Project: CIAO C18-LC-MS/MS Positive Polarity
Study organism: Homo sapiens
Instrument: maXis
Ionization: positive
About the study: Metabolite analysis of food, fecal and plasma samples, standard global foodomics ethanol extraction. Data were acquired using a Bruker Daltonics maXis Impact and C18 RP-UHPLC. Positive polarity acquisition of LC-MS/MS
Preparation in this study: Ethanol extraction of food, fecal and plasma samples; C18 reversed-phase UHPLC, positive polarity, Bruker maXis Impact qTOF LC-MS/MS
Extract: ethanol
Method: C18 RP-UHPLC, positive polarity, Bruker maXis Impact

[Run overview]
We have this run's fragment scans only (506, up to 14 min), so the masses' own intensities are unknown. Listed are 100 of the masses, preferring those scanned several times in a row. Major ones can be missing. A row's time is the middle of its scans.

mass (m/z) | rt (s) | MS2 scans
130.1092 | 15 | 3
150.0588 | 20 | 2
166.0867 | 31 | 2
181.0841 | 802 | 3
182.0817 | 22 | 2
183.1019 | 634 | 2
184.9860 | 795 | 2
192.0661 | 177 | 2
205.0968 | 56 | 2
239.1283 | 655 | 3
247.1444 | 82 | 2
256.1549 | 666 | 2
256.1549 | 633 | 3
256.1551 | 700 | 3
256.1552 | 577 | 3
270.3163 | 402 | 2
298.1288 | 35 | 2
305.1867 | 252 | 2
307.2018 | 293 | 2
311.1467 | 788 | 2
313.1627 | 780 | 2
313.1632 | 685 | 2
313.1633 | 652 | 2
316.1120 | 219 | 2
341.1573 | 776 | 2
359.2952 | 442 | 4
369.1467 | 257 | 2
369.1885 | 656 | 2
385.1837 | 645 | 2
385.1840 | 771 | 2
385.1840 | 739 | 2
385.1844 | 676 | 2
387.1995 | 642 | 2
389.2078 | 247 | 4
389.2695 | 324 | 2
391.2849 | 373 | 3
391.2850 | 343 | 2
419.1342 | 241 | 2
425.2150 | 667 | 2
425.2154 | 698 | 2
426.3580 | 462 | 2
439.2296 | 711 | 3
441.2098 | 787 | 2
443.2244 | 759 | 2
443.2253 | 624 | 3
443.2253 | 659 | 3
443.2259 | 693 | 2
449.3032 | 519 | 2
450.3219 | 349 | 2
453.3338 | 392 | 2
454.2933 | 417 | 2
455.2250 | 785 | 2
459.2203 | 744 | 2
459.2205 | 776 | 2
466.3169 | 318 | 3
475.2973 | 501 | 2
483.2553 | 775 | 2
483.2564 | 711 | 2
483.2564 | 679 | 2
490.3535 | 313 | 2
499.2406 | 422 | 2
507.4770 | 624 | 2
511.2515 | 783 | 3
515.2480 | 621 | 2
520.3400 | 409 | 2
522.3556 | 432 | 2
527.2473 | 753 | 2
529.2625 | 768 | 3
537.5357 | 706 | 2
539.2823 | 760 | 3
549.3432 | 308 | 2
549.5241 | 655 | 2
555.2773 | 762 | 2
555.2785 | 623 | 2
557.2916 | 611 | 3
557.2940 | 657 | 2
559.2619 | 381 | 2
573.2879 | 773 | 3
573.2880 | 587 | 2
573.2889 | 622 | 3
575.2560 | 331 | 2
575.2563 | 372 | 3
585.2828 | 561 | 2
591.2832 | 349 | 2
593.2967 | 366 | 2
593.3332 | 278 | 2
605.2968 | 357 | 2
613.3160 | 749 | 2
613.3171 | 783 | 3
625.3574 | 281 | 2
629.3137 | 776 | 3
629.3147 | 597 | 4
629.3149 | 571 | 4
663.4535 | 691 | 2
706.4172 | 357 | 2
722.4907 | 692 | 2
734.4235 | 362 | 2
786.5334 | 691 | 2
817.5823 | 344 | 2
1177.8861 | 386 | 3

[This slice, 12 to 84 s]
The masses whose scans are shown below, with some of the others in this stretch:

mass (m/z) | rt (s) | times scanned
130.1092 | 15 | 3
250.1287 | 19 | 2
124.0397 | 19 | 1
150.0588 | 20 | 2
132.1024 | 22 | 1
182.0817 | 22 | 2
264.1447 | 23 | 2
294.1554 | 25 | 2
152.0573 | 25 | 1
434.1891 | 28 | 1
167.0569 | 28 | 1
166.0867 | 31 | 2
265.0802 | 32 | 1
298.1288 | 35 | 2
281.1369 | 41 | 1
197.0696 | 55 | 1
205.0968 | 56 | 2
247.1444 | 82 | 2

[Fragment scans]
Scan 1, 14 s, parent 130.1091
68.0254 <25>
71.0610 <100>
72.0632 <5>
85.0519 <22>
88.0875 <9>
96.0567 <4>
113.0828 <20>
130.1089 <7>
Likely formula C4H11N5 ([M+H]+, ion C4H12N5+). Likely class: Organonitrogen compounds.
Fragment ions:
71.0610 C3H7N2+ (loss of CH5N3)
88.0875 C3H10N3+ (loss of CH2N2)
113.0828 C4H9N4+ (loss of NH3)
130.1089 precursor

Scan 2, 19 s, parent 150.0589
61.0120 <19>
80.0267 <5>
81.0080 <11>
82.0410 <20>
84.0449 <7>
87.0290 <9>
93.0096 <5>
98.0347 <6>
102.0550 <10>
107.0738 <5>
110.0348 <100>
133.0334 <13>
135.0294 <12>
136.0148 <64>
Tentative composition C5H12NO2S+. Some main peaks are unassigned, so the spectrum may be mixed.

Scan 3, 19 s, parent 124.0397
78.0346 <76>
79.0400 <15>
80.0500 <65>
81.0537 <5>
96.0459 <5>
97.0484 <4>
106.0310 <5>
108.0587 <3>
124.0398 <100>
[M+H]+ of C6H5NO2, probably nicotinic acid, O=C(O)c1cccnc1. Likely class: Pyridines and derivatives.
Ranked candidates for C6H5NO2 [M+H]+:
89% nicotinic acid, O=C(O)c1cccnc1
11% other
Fragment ions:
78.0346 C5H4N+ (loss of CH2O2)
80.0500 C5H6N+ (loss of CO2)
124.0398 precursor

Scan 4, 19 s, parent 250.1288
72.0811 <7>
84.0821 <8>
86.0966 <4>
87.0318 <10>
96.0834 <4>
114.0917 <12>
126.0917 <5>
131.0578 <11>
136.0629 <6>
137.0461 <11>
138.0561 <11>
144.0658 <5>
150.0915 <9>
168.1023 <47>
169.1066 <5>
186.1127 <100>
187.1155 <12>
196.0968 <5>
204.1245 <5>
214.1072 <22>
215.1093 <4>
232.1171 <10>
Likely formula C10H19NO6 ([M+H]+, ion C10H20NO6+). Likely class: Carboxylic acids and derivatives.
Ranked candidates for C10H19NO6 [M+H]+:
30% CC(C)C(NCC(=O)C(O)C(O)CO)C(=O)O
8% O=C(O)CCCCNCC1(O)OCC(O)C1O
62% other
Fragment ions:
72.0811 C4H10N+ (loss of C6H10O6)
114.0917 C6H12NO+ (loss of C4H8O5)
126.0917 C7H12NO+ (loss of C3H8O5)
138.0561 C7H8NO2+
144.0658 C6H10NO3+ (loss of C4H10O3)
150.0915 C9H12NO+
168.1023 C9H14NO2+
186.1127 C9H16NO3+ (loss of CH2O2 + H2O)
196.0968 C10H14NO3+ (loss of 3 H2O)
204.1245 C9H18NO4+ (loss of CH2O2)
214.1072 C10H16NO4+ (loss of 2 H2O)

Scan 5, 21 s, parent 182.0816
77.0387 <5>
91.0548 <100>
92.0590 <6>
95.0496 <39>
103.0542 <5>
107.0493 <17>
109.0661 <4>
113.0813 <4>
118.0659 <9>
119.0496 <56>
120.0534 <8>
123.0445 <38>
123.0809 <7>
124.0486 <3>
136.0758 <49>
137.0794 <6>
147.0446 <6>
[M+H]+ of Tyrosine (C9H11NO3); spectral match. NC(Cc1ccc(O)cc1)C(=O)O.
Fragment ions:
77.0387 C6H5+ phenyl
91.0548 C7H7+ benzyl/tropylium
95.0496 C6H7O+ from *c1ccc(O)cc1
103.0542 C8H7+ (loss of CH5NO3)
107.0493 C7H7O+ hydroxybenzyl
109.0661 C7H9O+ from *Cc1ccc(O)cc1
118.0659 C8H8N+ (loss of CH2O2 + H2O)
119.0496 C8H7O+ (loss of CH5NO2)
136.0758 C8H10NO+ tyrosine immonium
147.0446 C9H7O2+ (loss of H2O + NH3)

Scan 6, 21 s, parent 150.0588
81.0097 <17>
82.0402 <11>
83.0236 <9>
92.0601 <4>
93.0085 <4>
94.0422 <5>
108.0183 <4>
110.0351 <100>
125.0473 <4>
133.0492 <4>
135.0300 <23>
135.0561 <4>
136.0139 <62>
Tentative composition C5H12NO2S+. Some main peaks are unassigned, so the spectrum may be mixed.

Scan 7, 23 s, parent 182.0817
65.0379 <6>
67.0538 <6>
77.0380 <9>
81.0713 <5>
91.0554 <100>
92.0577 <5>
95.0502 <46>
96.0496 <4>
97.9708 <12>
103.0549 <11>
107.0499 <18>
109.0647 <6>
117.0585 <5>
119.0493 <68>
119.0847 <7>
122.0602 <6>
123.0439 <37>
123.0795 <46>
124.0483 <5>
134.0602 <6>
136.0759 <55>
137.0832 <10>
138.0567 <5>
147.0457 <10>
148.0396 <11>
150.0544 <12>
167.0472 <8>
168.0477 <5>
[M+H]+ of C9H11NO3, probably Tyrosine, NC(Cc1ccc(O)cc1)C(=O)O. Likely class: Carboxylic acids and derivatives.
Ranked candidates for C9H11NO3 [M+H]+:
86% Tyrosine, NC(Cc1ccc(O)cc1)C(=O)O
14% other
Fragment ions:
65.0379 C5H5+ (loss of C4H7NO3)
67.0538 C5H7+ (loss of C4H5NO3)
77.0380 C6H5+ phenyl
91.0554 C7H7+ benzyl/tropylium
95.0502 C6H7O+ from *c1ccc(O)cc1
103.0549 C8H7+ (loss of CH5NO3)
107.0499 C7H7O+ hydroxybenzyl
109.0647 C7H9O+ from *Cc1ccc(O)cc1
119.0493 C8H7O+ (loss of CH5NO2)
122.0602 C7H8NO+ (loss of C2H4O2)
134.0602 C8H8NO+ (loss of CH4O2)
136.0759 C8H10NO+ tyrosine immonium
137.0832 C8H11NO+•
148.0396 C8H6NO2+

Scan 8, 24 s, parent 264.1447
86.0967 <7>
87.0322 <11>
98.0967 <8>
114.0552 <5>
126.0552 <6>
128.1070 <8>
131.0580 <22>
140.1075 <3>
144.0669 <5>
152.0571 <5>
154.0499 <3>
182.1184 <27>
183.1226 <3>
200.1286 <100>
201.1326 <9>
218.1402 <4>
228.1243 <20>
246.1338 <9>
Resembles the [M+H]+ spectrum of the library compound (CC(C)(C)C(N)C(=O)OCC(=O)C(O)C(O)C(O)CO, m/z 294.1547); the precursor differs by -CH2O. That gives C11H21NO6 ([M+H]+). The scaffold is a hypothesis.
Fragment ions:
86.0967 C5H12N+ (loss of C6H10O6)
98.0967 C6H12N+ (loss of C5H10O6)
126.0552 C6H8NO2+
128.1070 C7H14NO+ (loss of C4H8O5)
140.1075 C8H14NO+ (loss of C3H8O5)
182.1184 C10H16NO2+
200.1286 C10H18NO3+ (loss of CH2O2 + H2O)
218.1402 C10H20NO4+ (loss of CH2O2)
228.1243 C11H18NO4+ (loss of 2 H2O)
246.1338 C11H20NO5+ (loss of H2O)

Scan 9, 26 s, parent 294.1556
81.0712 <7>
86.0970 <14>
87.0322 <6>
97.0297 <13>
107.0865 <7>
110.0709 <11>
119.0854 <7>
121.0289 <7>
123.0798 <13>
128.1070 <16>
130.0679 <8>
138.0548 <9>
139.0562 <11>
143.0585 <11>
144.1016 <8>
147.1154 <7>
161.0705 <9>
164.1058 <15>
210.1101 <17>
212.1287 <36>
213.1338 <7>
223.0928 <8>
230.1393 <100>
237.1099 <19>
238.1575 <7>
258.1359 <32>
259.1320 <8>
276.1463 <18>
Likely formula C12H23NO7 ([M+H]+, ion C12H24NO7+).
Fragment ions:
86.0970 C5H12N+
97.0297 C5H5O2+
107.0865 C8H11+
119.0854 C9H11+
121.0289 C7H5O2+
128.1070 C7H14NO+ (loss of C5H10O6)
138.0548 C7H8NO2+
144.1016 C7H14NO2+ (loss of C5H10O5)
212.1287 C11H18NO3+
230.1393 C11H20NO4+ (loss of CH2O2 + H2O)
276.1463 C12H22NO6+ (loss of H2O)

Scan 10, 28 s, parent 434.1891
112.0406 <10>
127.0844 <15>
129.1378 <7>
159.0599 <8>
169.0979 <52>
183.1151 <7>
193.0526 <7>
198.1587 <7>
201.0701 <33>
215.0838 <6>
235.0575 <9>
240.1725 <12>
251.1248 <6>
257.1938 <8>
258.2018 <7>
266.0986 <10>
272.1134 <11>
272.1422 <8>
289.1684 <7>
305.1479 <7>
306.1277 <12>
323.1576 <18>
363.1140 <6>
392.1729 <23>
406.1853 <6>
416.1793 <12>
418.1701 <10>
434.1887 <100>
Tentative composition C17H32N5O4S2+.
Fragment ions:
112.0406 C5H6NO2+
159.0599 C6H11N2OS+
169.0979 C8H13N2O2+
215.0838 C7H13N5OS+•
251.1248 C10H23N2OS2+ (loss of C7H9N3O3)
272.1422 C12H22N3O2S+ (loss of C5H10N2O2S)
305.1479 C12H25N4OS2+ (loss of C5H7NO3)
306.1277 C15H20N3O2S+
323.1576 C12H27N4O2S2+ (loss of C5H5NO2)
416.1793 C17H30N5O3S2+ (loss of H2O)
418.1701 C17H30N4O4S2+•
434.1887 precursor

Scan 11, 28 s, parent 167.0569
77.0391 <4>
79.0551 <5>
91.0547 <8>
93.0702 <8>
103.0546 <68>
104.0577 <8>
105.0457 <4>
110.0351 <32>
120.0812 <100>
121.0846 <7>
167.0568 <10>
Composition C6H7N4O2+; not identified further. Some main peaks are unassigned, so the spectrum may be mixed.

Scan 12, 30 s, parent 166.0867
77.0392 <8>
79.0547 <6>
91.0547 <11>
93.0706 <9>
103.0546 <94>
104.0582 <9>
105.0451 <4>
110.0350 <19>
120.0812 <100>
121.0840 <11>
Level 2: Phenylalanine | C9H11NO2 | [M+H]+ | NC(Cc1ccccc1)C(=O)O.
Fragment ions:
79.0547 C6H7+ from *c1ccccc1
91.0547 C7H7+ benzyl/tropylium
93.0706 C7H9+ from *Cc1ccccc1
103.0546 C8H7+ (loss of CH5NO2)
120.0812 C8H10N+ phenylalanine immonium

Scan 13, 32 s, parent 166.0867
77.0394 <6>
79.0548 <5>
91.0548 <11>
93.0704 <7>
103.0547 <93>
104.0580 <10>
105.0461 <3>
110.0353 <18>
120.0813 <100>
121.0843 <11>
Level 2: Phenylalanine | C9H11NO2 | [M+H]+ | NC(Cc1ccccc1)C(=O)O.
Fragment ions:
79.0548 C6H7+ from *c1ccccc1
91.0548 C7H7+ benzyl/tropylium
93.0704 C7H9+ from *Cc1ccccc1
103.0547 C8H7+ (loss of CH5NO2)
120.0813 C8H10N+ phenylalanine immonium

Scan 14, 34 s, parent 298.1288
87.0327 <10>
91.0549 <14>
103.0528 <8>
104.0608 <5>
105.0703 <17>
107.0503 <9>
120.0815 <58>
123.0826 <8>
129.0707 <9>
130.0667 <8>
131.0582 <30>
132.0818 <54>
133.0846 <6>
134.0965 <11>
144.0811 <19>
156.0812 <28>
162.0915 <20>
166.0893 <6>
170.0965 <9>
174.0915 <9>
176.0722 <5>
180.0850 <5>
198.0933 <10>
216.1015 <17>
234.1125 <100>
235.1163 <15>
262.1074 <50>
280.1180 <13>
Likely formula C14H19NO6 ([M+H]+, ion C14H20NO6+). Likely class: Carboxylic acids and derivatives.
Ranked candidates for C14H19NO6 [M+H]+:
28% O=C(O)C(Cc1ccccc1)NCC1(O)OCC(O)C1O
5% O=CC(NC(Cc1ccccc1)C(=O)O)C(O)C(O)CO (in silico)
3% O=C(O)C(Cc1ccccc1)N=CC(O)C(O)C(O)CO (in silico)
64% other
Fragment ions:
91.0549 C7H7+
105.0703 C8H9+ (loss of C6H11NO6)
107.0503 C7H7O+ (loss of C7H13NO5)
120.0815 C8H10N+ (loss of C6H10O6)
129.0707 C10H9+ (loss of C4H11NO6)
132.0818 C9H10N+ (loss of C5H10O6)
134.0965 C9H12N+ (loss of C5H8O6)
144.0811 C10H10N+ (loss of C4H10O6)
156.0812 C11H10N+
162.0915 C10H12NO+ (loss of C4H8O5)
170.0965 C12H12N+
174.0915 C11H12NO+ (loss of C3H8O5)
216.1015 C13H14NO2+
234.1125 C13H16NO3+ (loss of CH2O2 + H2O)
262.1074 C14H16NO4+ (loss of 2 H2O)
280.1180 C14H18NO5+ (loss of H2O)

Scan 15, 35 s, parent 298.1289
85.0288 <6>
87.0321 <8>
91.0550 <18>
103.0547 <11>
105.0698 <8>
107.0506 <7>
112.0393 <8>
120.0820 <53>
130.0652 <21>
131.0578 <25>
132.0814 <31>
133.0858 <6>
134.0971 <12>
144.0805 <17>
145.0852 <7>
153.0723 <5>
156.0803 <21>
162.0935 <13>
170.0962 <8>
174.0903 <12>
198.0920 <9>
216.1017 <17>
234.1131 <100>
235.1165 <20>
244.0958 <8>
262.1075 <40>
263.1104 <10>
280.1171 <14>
Likely formula C14H19NO6 ([M+H]+, ion C14H20NO6+).
Ranked candidates for C14H19NO6 [M+H]+:
28% O=C(O)C(Cc1ccccc1)NCC1(O)OCC(O)C1O
5% O=CC(NC(Cc1ccccc1)C(=O)O)C(O)C(O)CO (in silico)
3% O=C(O)C(Cc1ccccc1)N=CC(O)C(O)C(O)CO (in silico)
64% other
Fragment ions:
85.0288 C4H5O2+
91.0550 C7H7+
103.0547 C8H7+ (loss of C6H13NO6)
105.0698 C8H9+ (loss of C6H11NO6)
112.0393 C5H6NO2+ (loss of C9H14O4)
120.0820 C8H10N+ (loss of C6H10O6)
130.0652 C9H8N+ (loss of C5H12O6)
132.0814 C9H10N+ (loss of C5H10O6)
134.0971 C9H12N+ (loss of C5H8O6)
144.0805 C10H10N+ (loss of C4H10O6)
156.0803 C11H10N+
170.0962 C12H12N+
198.0920 C13H12NO+
216.1017 C13H14NO2+
234.1131 C13H16NO3+ (loss of CH2O2 + H2O)
262.1075 C14H16NO4+ (loss of 2 H2O)

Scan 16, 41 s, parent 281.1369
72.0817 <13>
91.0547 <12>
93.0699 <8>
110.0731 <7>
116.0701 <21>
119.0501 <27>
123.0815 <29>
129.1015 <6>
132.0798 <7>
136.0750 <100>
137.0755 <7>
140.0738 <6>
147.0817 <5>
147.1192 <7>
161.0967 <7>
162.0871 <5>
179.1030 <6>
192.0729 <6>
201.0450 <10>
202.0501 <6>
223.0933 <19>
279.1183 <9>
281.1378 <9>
Tentative composition C13H22NaO5+. This ion alone may not settle the call. Some main peaks are unassigned, so the spectrum may be mixed.

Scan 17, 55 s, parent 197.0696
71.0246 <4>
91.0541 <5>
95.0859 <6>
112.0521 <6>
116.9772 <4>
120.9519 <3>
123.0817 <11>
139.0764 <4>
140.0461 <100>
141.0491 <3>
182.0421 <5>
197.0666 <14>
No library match. No formula scored well. By mass alone: 91.0541 C7H7+.

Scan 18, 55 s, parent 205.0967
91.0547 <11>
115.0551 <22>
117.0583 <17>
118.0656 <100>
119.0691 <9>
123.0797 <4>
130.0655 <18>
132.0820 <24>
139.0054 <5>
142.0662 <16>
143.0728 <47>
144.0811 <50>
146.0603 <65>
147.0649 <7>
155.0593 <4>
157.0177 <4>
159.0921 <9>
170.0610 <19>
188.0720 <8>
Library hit: Tryptophan; C11H12N2O2; [M+H]+; c12ccccc1[nH]cc2CC(N)C(=O)O.
Fragment ions:
91.0547 C7H7+ (loss of C4H6N2O2)
115.0551 C9H7+ (loss of C2H6N2O2)
117.0583 C8H7N+•
118.0656 C8H8N+ from *c1c[nH]c2ccccc12
130.0655 C9H8N+ indolylmethyl (quinolinium)
132.0820 C9H10N+ from *Cc1c[nH]c2ccccc12
142.0662 C10H8N+ (loss of CH5NO2)
143.0728 C10H9N+•
144.0811 C10H10N+ (loss of CH3NO2)
146.0603 C9H8NO+ (loss of C2H5NO)
159.0921 C10H11N2+ tryptophan immonium
170.0610 C11H8NO+ (loss of H2O + NH3)
188.0720 C11H10NO2+ (loss of NH3)

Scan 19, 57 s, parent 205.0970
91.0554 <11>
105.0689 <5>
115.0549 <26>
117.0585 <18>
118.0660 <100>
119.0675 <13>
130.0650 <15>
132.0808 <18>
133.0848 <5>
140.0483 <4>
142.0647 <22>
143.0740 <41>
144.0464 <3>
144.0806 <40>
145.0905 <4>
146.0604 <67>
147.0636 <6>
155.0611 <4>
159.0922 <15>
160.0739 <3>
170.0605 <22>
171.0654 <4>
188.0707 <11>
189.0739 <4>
Neutral formula C11H12N2O2 ([M+H]+); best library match Tryptophan, SMILES NC(Cc1c[nH]c2ccccc12)C(=O)O. Belongs to Indoles and derivatives.
Fragment ions:
91.0554 C7H7+ (loss of C4H6N2O2)
115.0549 C9H7+ (loss of C2H6N2O2)
117.0585 C8H7N+•
118.0660 C8H8N+ from *c1c[nH]c2ccccc12
130.0650 C9H8N+ indolylmethyl (quinolinium)
132.0808 C9H10N+ from *Cc1c[nH]c2ccccc12
142.0647 C10H8N+ (loss of CH5NO2)
143.0740 C10H9N+•
144.0806 C10H10N+ (loss of CH3NO2)
146.0604 C9H8NO+ (loss of C2H5NO)
159.0922 C10H11N2+ tryptophan immonium
170.0605 C11H8NO+ (loss of H2O + NH3)
188.0707 C11H10NO2+ (loss of NH3)

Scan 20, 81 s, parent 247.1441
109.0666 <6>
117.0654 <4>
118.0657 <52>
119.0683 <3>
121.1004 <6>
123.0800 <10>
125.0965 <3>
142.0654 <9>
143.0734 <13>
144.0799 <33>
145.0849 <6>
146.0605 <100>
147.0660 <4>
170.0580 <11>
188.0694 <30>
Tentative composition C14H19N2O2+. This ion alone may not settle the call.
Fragment ions:
117.0654 C4H9N2O2+ (loss of C10H10)
118.0657 C8H8N+ (loss of C6H11NO2)
142.0654 C10H8N+ (loss of C4H11NO2)
143.0734 C10H9N+•
146.0605 C9H8NO+ (loss of C5H11NO)

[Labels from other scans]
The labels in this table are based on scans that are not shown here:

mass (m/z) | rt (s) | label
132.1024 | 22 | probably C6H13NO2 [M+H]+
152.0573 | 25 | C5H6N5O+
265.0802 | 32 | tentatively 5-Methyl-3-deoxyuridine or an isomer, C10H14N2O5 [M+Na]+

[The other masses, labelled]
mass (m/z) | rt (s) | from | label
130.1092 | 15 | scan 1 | probably C4H11N5 [M+H]+
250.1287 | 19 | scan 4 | probably C10H19NO6 [M+H]+
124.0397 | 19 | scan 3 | likely nicotinic acid, C6H5NO2 [M+H]+
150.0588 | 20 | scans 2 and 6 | tentatively C5H12NO2S+ (the spectrum may be mixed)
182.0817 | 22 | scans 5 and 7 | putatively Tyrosine, C9H11NO3 [M+H]+
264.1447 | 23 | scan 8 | probably C11H21NO6 [M+H]+
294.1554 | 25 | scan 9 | probably C12H23NO7 [M+H]+
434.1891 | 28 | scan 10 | tentatively C17H32N5O4S2+
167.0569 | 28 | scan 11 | probably C6H7N4O2+ (the spectrum may be mixed)
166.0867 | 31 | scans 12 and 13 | putatively Phenylalanine, C9H11NO2 [M+H]+
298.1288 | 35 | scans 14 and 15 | probably C14H19NO6 [M+H]+
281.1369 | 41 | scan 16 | tentatively C13H22NaO5+ (the spectrum may be mixed)
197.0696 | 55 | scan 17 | no label
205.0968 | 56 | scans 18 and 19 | putatively Tryptophan, C11H12N2O2 [M+H]+
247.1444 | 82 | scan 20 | tentatively C14H19N2O2+